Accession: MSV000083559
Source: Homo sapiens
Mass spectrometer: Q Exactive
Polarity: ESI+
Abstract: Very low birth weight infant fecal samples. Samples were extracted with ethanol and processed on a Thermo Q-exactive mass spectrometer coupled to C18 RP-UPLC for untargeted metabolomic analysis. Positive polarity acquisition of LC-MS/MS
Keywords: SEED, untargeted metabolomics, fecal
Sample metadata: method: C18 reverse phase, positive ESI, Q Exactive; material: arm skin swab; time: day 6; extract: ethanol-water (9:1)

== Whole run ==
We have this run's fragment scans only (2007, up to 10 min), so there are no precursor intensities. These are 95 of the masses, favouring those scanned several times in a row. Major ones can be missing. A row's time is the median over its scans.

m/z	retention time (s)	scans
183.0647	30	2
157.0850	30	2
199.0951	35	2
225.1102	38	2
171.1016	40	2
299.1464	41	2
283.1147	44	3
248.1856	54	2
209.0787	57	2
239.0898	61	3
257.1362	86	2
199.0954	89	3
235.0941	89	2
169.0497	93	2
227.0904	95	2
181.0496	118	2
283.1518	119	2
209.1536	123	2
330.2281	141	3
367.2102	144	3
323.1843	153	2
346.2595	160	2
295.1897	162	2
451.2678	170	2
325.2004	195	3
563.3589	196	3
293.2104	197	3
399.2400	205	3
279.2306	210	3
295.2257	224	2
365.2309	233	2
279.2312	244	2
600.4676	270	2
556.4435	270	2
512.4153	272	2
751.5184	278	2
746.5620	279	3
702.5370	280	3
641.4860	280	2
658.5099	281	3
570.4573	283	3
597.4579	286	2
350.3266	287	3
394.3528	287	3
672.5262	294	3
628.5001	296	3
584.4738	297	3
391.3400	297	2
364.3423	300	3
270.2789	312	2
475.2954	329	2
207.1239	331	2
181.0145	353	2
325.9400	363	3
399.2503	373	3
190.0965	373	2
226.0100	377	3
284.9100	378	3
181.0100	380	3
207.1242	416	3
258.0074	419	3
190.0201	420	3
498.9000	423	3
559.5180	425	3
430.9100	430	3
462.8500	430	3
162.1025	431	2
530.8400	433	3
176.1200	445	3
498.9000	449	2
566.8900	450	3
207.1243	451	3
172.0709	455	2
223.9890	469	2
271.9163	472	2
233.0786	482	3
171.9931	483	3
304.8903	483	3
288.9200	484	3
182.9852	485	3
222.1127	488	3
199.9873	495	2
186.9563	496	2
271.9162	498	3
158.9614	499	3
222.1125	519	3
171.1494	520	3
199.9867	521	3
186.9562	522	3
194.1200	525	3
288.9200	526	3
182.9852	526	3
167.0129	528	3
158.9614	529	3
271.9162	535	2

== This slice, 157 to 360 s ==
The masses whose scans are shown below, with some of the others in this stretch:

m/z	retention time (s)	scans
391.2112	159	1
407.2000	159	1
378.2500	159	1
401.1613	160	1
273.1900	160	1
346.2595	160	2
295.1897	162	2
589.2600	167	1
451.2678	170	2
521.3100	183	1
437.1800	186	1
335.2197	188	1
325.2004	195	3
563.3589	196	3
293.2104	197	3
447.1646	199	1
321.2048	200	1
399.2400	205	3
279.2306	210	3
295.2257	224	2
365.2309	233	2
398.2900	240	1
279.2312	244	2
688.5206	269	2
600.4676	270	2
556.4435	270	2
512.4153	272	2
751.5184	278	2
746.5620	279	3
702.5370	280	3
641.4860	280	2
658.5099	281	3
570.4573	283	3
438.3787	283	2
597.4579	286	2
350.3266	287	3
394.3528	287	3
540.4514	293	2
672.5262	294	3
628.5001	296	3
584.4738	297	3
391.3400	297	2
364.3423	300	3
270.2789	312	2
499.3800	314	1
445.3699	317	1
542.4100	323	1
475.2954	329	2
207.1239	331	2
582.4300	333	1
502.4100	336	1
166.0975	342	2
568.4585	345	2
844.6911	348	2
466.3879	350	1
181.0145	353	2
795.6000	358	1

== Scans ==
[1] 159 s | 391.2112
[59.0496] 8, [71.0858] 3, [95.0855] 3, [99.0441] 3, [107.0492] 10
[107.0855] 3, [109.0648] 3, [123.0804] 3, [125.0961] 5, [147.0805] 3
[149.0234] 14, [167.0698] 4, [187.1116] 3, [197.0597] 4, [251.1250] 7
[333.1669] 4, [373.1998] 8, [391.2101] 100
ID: Ion formula probably C20H32NaO6+. Confidence 0.74.
Peak assignments:
  59.0496 C3H7O+
  71.0858 C5H11+
  95.0855 C7H11+
  99.0441 C5H7O2+
  107.0492 C7H7O+
  107.0855 C8H11+
  109.0648 C7H9O+
  123.0804 C8H11O+
  125.0961 C8H13O+
  147.0805 C10H11O+
  149.0234 C8H5O3+
  167.0698 C9H11O3+
  187.1116 C13H15O+
  197.0597 C13H9O2+
  251.1250 C12H20NaO4+
  333.1669 C17H26NaO5+ loss of C3H6O
  373.1998 C20H30NaO5+ loss of H2O
  391.2101 C20H32NaO6+ precursor

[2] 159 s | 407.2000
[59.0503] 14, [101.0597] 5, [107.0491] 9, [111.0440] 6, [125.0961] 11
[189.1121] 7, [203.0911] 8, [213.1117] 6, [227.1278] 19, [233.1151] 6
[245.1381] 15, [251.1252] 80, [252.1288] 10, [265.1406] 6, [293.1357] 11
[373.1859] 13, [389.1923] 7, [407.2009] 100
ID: Not annotated.

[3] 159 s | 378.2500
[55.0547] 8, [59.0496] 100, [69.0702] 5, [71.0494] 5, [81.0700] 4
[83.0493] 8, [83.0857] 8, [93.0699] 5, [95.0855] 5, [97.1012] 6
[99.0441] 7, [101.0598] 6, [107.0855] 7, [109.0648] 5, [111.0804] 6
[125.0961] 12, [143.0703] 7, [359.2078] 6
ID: Ion C18H36NO7+, likely [M+NH4]+ of C18H32O7; structure open. Confidence 0.87.
Peak assignments:
  55.0547 C4H7+
  59.0496 C3H7O+
  69.0702 C5H9+
  71.0494 C4H7O+
  81.0700 C6H9+
  83.0493 C5H7O+
  83.0857 C6H11+
  93.0699 C7H9+
  95.0855 C7H11+
  97.1012 C7H13+
  99.0441 C5H7O2+
  101.0598 C5H9O2+
  107.0855 C8H11+
  109.0648 C7H9O+
  111.0804 C7H11O+
  125.0961 C8H13O+
  143.0703 C7H11O3+

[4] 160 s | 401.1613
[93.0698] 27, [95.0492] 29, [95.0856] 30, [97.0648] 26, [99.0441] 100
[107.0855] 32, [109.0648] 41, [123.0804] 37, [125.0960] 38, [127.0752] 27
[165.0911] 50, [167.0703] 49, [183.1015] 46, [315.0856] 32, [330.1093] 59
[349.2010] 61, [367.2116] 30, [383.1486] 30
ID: Ion formula probably C22H25O7+. Confidence 0.57.
Peak assignments:
  93.0698 C7H9+
  95.0492 C6H7O+
  95.0856 C7H11+
  97.0648 C6H9O+
  99.0441 C5H7O2+
  107.0855 C8H11+
  109.0648 C7H9O+
  123.0804 C8H11O+
  125.0960 C8H13O+
  127.0752 C7H11O2+
  165.0911 C10H13O2+
  167.0703 C9H11O3+
  183.1015 C10H15O3+
  315.0856 C17H15O6+ loss of C5H10O
  330.1093 C18H18O6+•
  383.1486 C22H23O6+ loss of H2O

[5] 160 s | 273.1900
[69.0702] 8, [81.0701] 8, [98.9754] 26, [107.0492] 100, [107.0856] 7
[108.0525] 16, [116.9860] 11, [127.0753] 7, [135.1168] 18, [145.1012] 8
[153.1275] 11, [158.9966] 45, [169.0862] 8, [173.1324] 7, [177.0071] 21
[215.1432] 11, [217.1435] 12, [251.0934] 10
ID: Low-mass fragments fit 81.0701 C6H9+, 69.0702 C5H9+.

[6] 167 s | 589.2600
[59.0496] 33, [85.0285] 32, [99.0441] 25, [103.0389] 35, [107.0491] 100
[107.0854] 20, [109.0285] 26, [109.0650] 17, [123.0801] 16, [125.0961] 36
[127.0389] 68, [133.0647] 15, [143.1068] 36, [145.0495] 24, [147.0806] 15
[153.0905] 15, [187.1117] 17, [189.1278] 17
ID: Ion formula probably C31H41O11+. This scan alone may not settle the call. Confidence 0.68.
Peak assignments:
  59.0496 C3H7O+
  85.0285 C4H5O2+
  99.0441 C5H7O2+
  103.0389 C4H7O3+
  107.0491 C7H7O+
  107.0854 C8H11+
  109.0285 C6H5O2+
  109.0650 C7H9O+
  123.0801 C8H11O+
  125.0961 C8H13O+
  127.0389 C6H7O3+
  133.0647 C9H9O+
  143.1068 C8H15O2+
  145.0495 C6H9O4+
  147.0806 C10H11O+
  153.0905 C9H13O2+
  187.1117 C13H15O+
  189.1278 C13H17O+

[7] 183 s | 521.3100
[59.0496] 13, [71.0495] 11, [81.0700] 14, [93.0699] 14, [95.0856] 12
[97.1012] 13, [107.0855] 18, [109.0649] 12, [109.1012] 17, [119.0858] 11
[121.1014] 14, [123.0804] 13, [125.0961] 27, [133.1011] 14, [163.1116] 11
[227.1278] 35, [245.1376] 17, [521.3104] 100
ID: Low-mass fragments fit 133.1011 C10H13+, 121.1014 C9H13+, 119.0858 C9H11+, 109.1012 C8H13+, 107.0855 C8H11+, 97.1012 C7H13+, 95.0856 C7H11+, 93.0699 C7H9+, 81.0700 C6H9+, 59.0496 C3H7O+. Tentative formulas, best first: C29H45O8+ 0.38.

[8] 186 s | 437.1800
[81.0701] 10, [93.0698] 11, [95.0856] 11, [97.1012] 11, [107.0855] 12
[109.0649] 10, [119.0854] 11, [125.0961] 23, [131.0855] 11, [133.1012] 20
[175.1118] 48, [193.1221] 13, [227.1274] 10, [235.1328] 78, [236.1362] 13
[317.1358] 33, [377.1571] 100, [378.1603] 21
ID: Ion C20H30NaO9+, likely [M+Na]+ of C20H30O9; structure open. Confidence 0.94. Class: Carboxylic acids and derivatives.
Peak assignments:
  81.0701 C6H9+
  93.0698 C7H9+
  95.0856 C7H11+
  97.1012 C7H13+
  107.0855 C8H11+
  109.0649 C7H9O+
  119.0854 C9H11+
  125.0961 C8H13O+
  131.0855 C10H11+
  133.1012 C10H13+
  175.1118 C12H15O+
  193.1221 C12H17O2+
  227.1274 C12H19O4+
  235.1328 C14H19O3+
  317.1358 C16H22NaO5+
  377.1571 C18H26NaO7+ loss of C2H4O2
Ranked candidates for C20H30O9 [M+Na]+:
  C=C(CCOC(C)=O)CC1CC(OC(C)=O)C(OC(C)=O)C(CCOC(C)=O)O1, p=11%
  CC(=O)OC(C)CC(CC(CC1CC2CC(CC(=O)O2)O1)OC(C)=O)OC(C)=O (in silico), p=9%
  CC(=O)OC(C)CC(CC(CC1CC(OC(C)=O)C=CO1)OC(C)=O)OC(C)=O (in silico), p=5%
  C=CC(CC(COC(C)=O)OC(C)=O)OC(C=C)CC(COC(C)=O)OC(C)=O, p=4%
  other, p=71%

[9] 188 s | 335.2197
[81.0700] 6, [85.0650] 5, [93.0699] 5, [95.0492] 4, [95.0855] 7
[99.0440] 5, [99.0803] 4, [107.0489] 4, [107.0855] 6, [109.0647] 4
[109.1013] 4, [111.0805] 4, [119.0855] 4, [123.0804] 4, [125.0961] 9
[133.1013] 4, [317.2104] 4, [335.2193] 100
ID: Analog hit: FA 18:3;O2 | [M+H-H2O]+ | delta +42.0106 | +C2H2O. That gives C20H31O4+. The formula is firmer than the structure.
Peak assignments:
  81.0700 C6H9+
  85.0650 C5H9O+
  93.0699 C7H9+
  95.0492 C6H7O+
  95.0855 C7H11+
  99.0440 C5H7O2+
  107.0489 C7H7O+
  107.0855 C8H11+
  109.0647 C7H9O+
  109.1013 C8H13+
  111.0805 C7H11O+
  119.0855 C9H11+
  123.0804 C8H11O+
  125.0961 C8H13O+
  133.1013 C10H13+
  317.2104 C20H29O3+ loss of H2O
  335.2193 C20H31O4+ precursor

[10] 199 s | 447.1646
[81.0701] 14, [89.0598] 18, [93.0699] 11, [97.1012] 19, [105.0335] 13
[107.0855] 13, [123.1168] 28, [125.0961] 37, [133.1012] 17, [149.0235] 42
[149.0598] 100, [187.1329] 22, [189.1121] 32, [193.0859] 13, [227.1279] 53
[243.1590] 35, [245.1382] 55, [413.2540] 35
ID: The ion is C23H27O9+. This ion alone may not settle the call. Confidence 0.95.
Peak assignments:
  81.0701 C6H9+
  89.0598 C4H9O2+
  93.0699 C7H9+
  97.1012 C7H13+
  105.0335 C7H5O+
  107.0855 C8H11+
  123.1168 C9H15+
  125.0961 C8H13O+
  133.1012 C10H13+
  149.0235 C8H5O3+
  149.0598 C9H9O2+
  187.1329 C10H19O3+
  189.1121 C9H17O4+
  193.0859 C11H13O3+
  227.1279 C12H19O4+
  245.1382 C12H21O5+

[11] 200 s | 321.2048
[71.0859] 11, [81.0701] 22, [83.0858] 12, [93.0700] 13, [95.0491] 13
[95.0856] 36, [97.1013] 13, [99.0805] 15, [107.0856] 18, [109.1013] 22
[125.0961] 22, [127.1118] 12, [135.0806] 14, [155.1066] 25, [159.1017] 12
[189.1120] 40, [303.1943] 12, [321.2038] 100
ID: C19H29O4+ fits the precursor's mass; [M+H]+ of C19H28O4. Structure not assigned.
Peak assignments:
  71.0859 C5H11+
  81.0701 C6H9+
  83.0858 C6H11+
  93.0700 C7H9+
  95.0491 C6H7O+
  95.0856 C7H11+
  97.1013 C7H13+
  99.0805 C6H11O+
  107.0856 C8H11+
  109.1013 C8H13+
  125.0961 C8H13O+
  127.1118 C8H15O+
  135.0806 C9H11O+
  155.1066 C9H15O2+
  159.1017 C8H15O3+
  189.1120 C9H17O4+
  303.1943 C19H27O3+ loss of H2O
  321.2038 C19H29O4+ precursor

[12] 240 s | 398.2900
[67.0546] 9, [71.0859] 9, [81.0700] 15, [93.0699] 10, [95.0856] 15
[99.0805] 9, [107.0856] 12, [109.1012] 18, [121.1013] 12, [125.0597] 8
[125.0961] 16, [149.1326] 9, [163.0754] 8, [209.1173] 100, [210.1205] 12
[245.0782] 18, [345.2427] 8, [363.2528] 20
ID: Ion C22H40NO5+, likely [M+NH4]+ of C22H36O5; structure open. Confidence 0.97.
Peak assignments:
  67.0546 C5H7+
  71.0859 C5H11+
  81.0700 C6H9+
  93.0699 C7H9+
  95.0856 C7H11+
  99.0805 C6H11O+
  107.0856 C8H11+
  109.1012 C8H13+
  121.1013 C9H13+
  125.0597 C7H9O2+
  125.0961 C8H13O+
  149.1326 C11H17+
  163.0754 C10H11O2+
  209.1173 C12H17O3+
  345.2427 C22H33O3+ loss of 2 H2O + NH3
  363.2528 C22H35O4+ loss of H2O + NH3

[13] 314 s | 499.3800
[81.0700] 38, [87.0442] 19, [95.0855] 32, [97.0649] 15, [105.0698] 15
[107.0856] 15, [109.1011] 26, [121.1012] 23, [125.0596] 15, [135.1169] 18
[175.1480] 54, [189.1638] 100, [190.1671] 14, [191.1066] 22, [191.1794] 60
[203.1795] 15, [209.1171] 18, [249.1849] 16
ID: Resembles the [M+H-H2O]+ spectrum of Katonic acid methyl ester (COC(=O)C1(C)CCC2(C)CCC3(C)C(=CCC4C5(C)CCC(O)C(C)(C)C5CCC43C)C2C1, m/z 453.3727); the precursor differs by +CH2O2. Ion formula C32H51O4+. The formula is firmer than the structure.
Peak assignments:
  81.0700 C6H9+
  95.0855 C7H11+
  105.0698 C8H9+
  107.0856 C8H11+
  109.1011 C8H13+
  121.1012 C9H13+
  125.0596 C7H9O2+
  135.1169 C10H15+
  175.1480 C13H19+
  189.1638 C14H21+
  191.1066 C12H15O2+
  191.1794 C14H23+
  203.1795 C15H23+
  249.1849 C16H25O2+

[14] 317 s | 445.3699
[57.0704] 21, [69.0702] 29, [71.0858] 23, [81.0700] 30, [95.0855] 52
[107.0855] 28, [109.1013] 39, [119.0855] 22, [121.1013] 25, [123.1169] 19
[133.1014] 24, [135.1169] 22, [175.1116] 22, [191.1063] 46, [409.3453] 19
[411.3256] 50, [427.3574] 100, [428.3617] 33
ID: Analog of Ergosterol peroxide (CC(C)C(C)C=CC(C)C1CCC2C1(C)CCC1C23C=CC2(CC(O)CCC12C)OO3); mass difference +16.0313, +CH4. Likely C29H48O3, observed as [M+H]+. Treat the relationship as a lead only.
Peak assignments:
  57.0704 C4H9+
  69.0702 C5H9+
  71.0858 C5H11+
  81.0700 C6H9+
  95.0855 C7H11+
  107.0855 C8H11+
  109.1013 C8H13+
  119.0855 C9H11+
  121.1013 C9H13+
  123.1169 C9H15+
  133.1014 C10H13+
  135.1169 C10H15+
  175.1116 C12H15O+
  191.1063 C12H15O2+
  409.3453 C29H45O+ loss of 2 H2O
  411.3256 C28H43O2+
  427.3574 C29H47O2+ loss of H2O

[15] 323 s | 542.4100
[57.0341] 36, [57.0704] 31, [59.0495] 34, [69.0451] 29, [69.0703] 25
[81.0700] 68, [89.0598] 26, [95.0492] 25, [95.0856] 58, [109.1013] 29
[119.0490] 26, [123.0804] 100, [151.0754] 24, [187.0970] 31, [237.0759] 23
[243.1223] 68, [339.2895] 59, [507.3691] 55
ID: Low-mass fragments fit 109.1013 C8H13+, 95.0856 C7H11+, 89.0598 C4H9O2+, 81.0700 C6H9+, 69.0703 C5H9+, 69.0451 C3H5N2+, 59.0495 C3H7O+, 57.0704 C4H9+, 57.0341 C3H5O+.

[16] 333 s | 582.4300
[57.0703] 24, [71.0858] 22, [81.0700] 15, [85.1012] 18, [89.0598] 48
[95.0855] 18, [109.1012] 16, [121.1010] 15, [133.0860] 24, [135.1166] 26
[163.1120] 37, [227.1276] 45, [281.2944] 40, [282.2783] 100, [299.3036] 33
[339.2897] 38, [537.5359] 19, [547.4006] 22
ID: Low-mass fragments fit 135.1166 C10H15+, 121.1010 C9H13+, 109.1012 C8H13+, 95.0855 C7H11+, 89.0598 C4H9O2+, 85.1012 C6H13+, 81.0700 C6H9+, 71.0858 C5H11+, 57.0703 C4H9+.

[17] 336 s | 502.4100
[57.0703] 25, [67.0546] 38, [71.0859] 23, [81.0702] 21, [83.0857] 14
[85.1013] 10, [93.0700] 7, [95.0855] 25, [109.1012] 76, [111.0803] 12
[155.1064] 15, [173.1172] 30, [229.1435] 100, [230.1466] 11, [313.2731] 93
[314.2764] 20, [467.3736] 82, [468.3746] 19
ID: Ion formula probably C28H56NO6+.
Peak assignments:
  57.0703 C4H9+
  67.0546 C5H7+
  71.0859 C5H11+
  81.0702 C6H9+
  83.0857 C6H11+
  85.1013 C6H13+
  93.0700 C7H9+
  95.0855 C7H11+
  109.1012 C8H13+
  111.0803 C7H11O+
  155.1064 C9H15O2+
  173.1172 C9H17O3+
  229.1435 C12H21O4+
  313.2731 C19H37O3+
  467.3736 C28H51O5+ loss of H2O + NH3

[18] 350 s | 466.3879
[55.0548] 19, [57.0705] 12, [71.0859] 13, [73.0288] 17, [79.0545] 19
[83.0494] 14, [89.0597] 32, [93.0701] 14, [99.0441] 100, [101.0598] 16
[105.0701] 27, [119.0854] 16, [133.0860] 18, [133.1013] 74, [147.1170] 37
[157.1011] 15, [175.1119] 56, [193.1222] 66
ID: Ion C28H52NO4+, likely [M+NH4]+ of C28H48O4; structure open. Confidence 0.95.
Peak assignments:
  55.0548 C4H7+
  57.0705 C4H9+
  71.0859 C5H11+
  73.0288 C3H5O2+
  79.0545 C6H7+
  83.0494 C5H7O+
  93.0701 C7H9+
  99.0441 C5H7O2+
  101.0598 C5H9O2+
  105.0701 C8H9+
  119.0854 C9H11+
  133.1013 C10H13+
  147.1170 C11H15+
  157.1011 C12H13+
  175.1119 C12H15O+
  193.1222 C12H17O2+

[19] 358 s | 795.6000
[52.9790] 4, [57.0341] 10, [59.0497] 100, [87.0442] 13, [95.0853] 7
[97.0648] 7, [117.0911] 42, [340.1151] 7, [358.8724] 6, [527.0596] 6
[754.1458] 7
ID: Low-mass fragments fit 95.0853 C7H11+, 87.0442 C4H7O2+, 59.0497 C3H7O+, 57.0341 C3H5O+.

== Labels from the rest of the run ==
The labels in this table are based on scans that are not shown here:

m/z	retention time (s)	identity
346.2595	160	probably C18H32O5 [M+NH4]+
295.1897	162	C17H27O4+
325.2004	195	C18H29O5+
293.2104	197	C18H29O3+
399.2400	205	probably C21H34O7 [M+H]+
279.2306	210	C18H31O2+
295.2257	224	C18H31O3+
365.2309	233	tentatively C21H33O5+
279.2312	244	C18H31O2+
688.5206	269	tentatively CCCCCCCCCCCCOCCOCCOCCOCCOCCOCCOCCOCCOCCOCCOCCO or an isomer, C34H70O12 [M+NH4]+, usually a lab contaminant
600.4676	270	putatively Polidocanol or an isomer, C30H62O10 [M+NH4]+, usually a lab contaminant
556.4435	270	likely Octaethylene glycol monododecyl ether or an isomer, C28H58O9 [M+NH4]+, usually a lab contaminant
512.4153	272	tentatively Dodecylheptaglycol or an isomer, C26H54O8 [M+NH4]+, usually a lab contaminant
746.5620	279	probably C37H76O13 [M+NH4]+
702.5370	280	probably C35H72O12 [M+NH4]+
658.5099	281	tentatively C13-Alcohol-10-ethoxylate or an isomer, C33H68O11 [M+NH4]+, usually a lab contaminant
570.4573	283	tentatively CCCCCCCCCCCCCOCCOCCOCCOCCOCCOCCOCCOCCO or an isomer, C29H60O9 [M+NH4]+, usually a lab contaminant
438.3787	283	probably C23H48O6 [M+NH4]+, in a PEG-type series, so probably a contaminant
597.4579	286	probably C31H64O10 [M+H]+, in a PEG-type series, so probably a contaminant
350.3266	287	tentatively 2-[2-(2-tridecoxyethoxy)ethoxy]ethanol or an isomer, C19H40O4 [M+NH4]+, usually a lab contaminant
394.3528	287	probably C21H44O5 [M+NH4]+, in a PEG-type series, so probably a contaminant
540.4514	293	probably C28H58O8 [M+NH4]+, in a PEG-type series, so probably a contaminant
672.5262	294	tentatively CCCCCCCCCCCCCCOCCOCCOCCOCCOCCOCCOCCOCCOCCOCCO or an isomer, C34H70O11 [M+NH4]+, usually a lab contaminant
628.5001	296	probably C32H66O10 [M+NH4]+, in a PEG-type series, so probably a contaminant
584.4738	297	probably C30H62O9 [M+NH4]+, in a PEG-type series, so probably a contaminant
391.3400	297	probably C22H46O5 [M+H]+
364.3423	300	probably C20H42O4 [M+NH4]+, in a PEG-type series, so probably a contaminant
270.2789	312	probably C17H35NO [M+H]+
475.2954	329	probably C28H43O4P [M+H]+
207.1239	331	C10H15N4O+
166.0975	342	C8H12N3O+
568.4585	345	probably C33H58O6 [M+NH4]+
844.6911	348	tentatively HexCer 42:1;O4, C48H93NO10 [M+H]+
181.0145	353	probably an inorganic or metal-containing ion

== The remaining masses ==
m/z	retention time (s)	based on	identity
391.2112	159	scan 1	tentatively C20H32NaO6+
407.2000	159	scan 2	unlabelled
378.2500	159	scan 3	probably C18H32O7 [M+NH4]+
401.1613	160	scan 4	tentatively C22H25O7+
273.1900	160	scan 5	unlabelled
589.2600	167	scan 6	tentatively C31H41O11+
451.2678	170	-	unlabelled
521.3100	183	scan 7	unlabelled
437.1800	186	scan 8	probably C20H30O9 [M+Na]+
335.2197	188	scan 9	C20H31O4+
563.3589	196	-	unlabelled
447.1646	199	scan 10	probably C23H27O9+
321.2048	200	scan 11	probably C19H28O4 [M+H]+
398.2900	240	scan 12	probably C22H36O5 [M+NH4]+
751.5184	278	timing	probably [M+Na]+ of the molecule that gives 746.5620 (C37H76O13)
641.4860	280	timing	probably [M+H]+ of the molecule that gives 658.5099 (tentatively C13-Alcohol-10-ethoxylate or an isomer), usually a lab contaminant
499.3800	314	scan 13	C32H51O4+
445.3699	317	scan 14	probably C29H48O3 [M+H]+
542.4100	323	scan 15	unlabelled
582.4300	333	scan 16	unlabelled
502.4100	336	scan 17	tentatively C28H56NO6+
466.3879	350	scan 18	probably C28H48O4 [M+NH4]+
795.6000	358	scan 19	unlabelled

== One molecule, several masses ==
- At 279 s, 2 masses probably come from one molecule, C37H76O13: 746.5620 [M+NH4]+ and 751.5184 [M+Na]+.
- At 281 s, 2 masses probably come from one molecule, tentatively C13-Alcohol-10-ethoxylate or an isomer (C33H68O11), usually a lab contaminant: 658.5099 [M+NH4]+ and 641.4860 [M+H]+.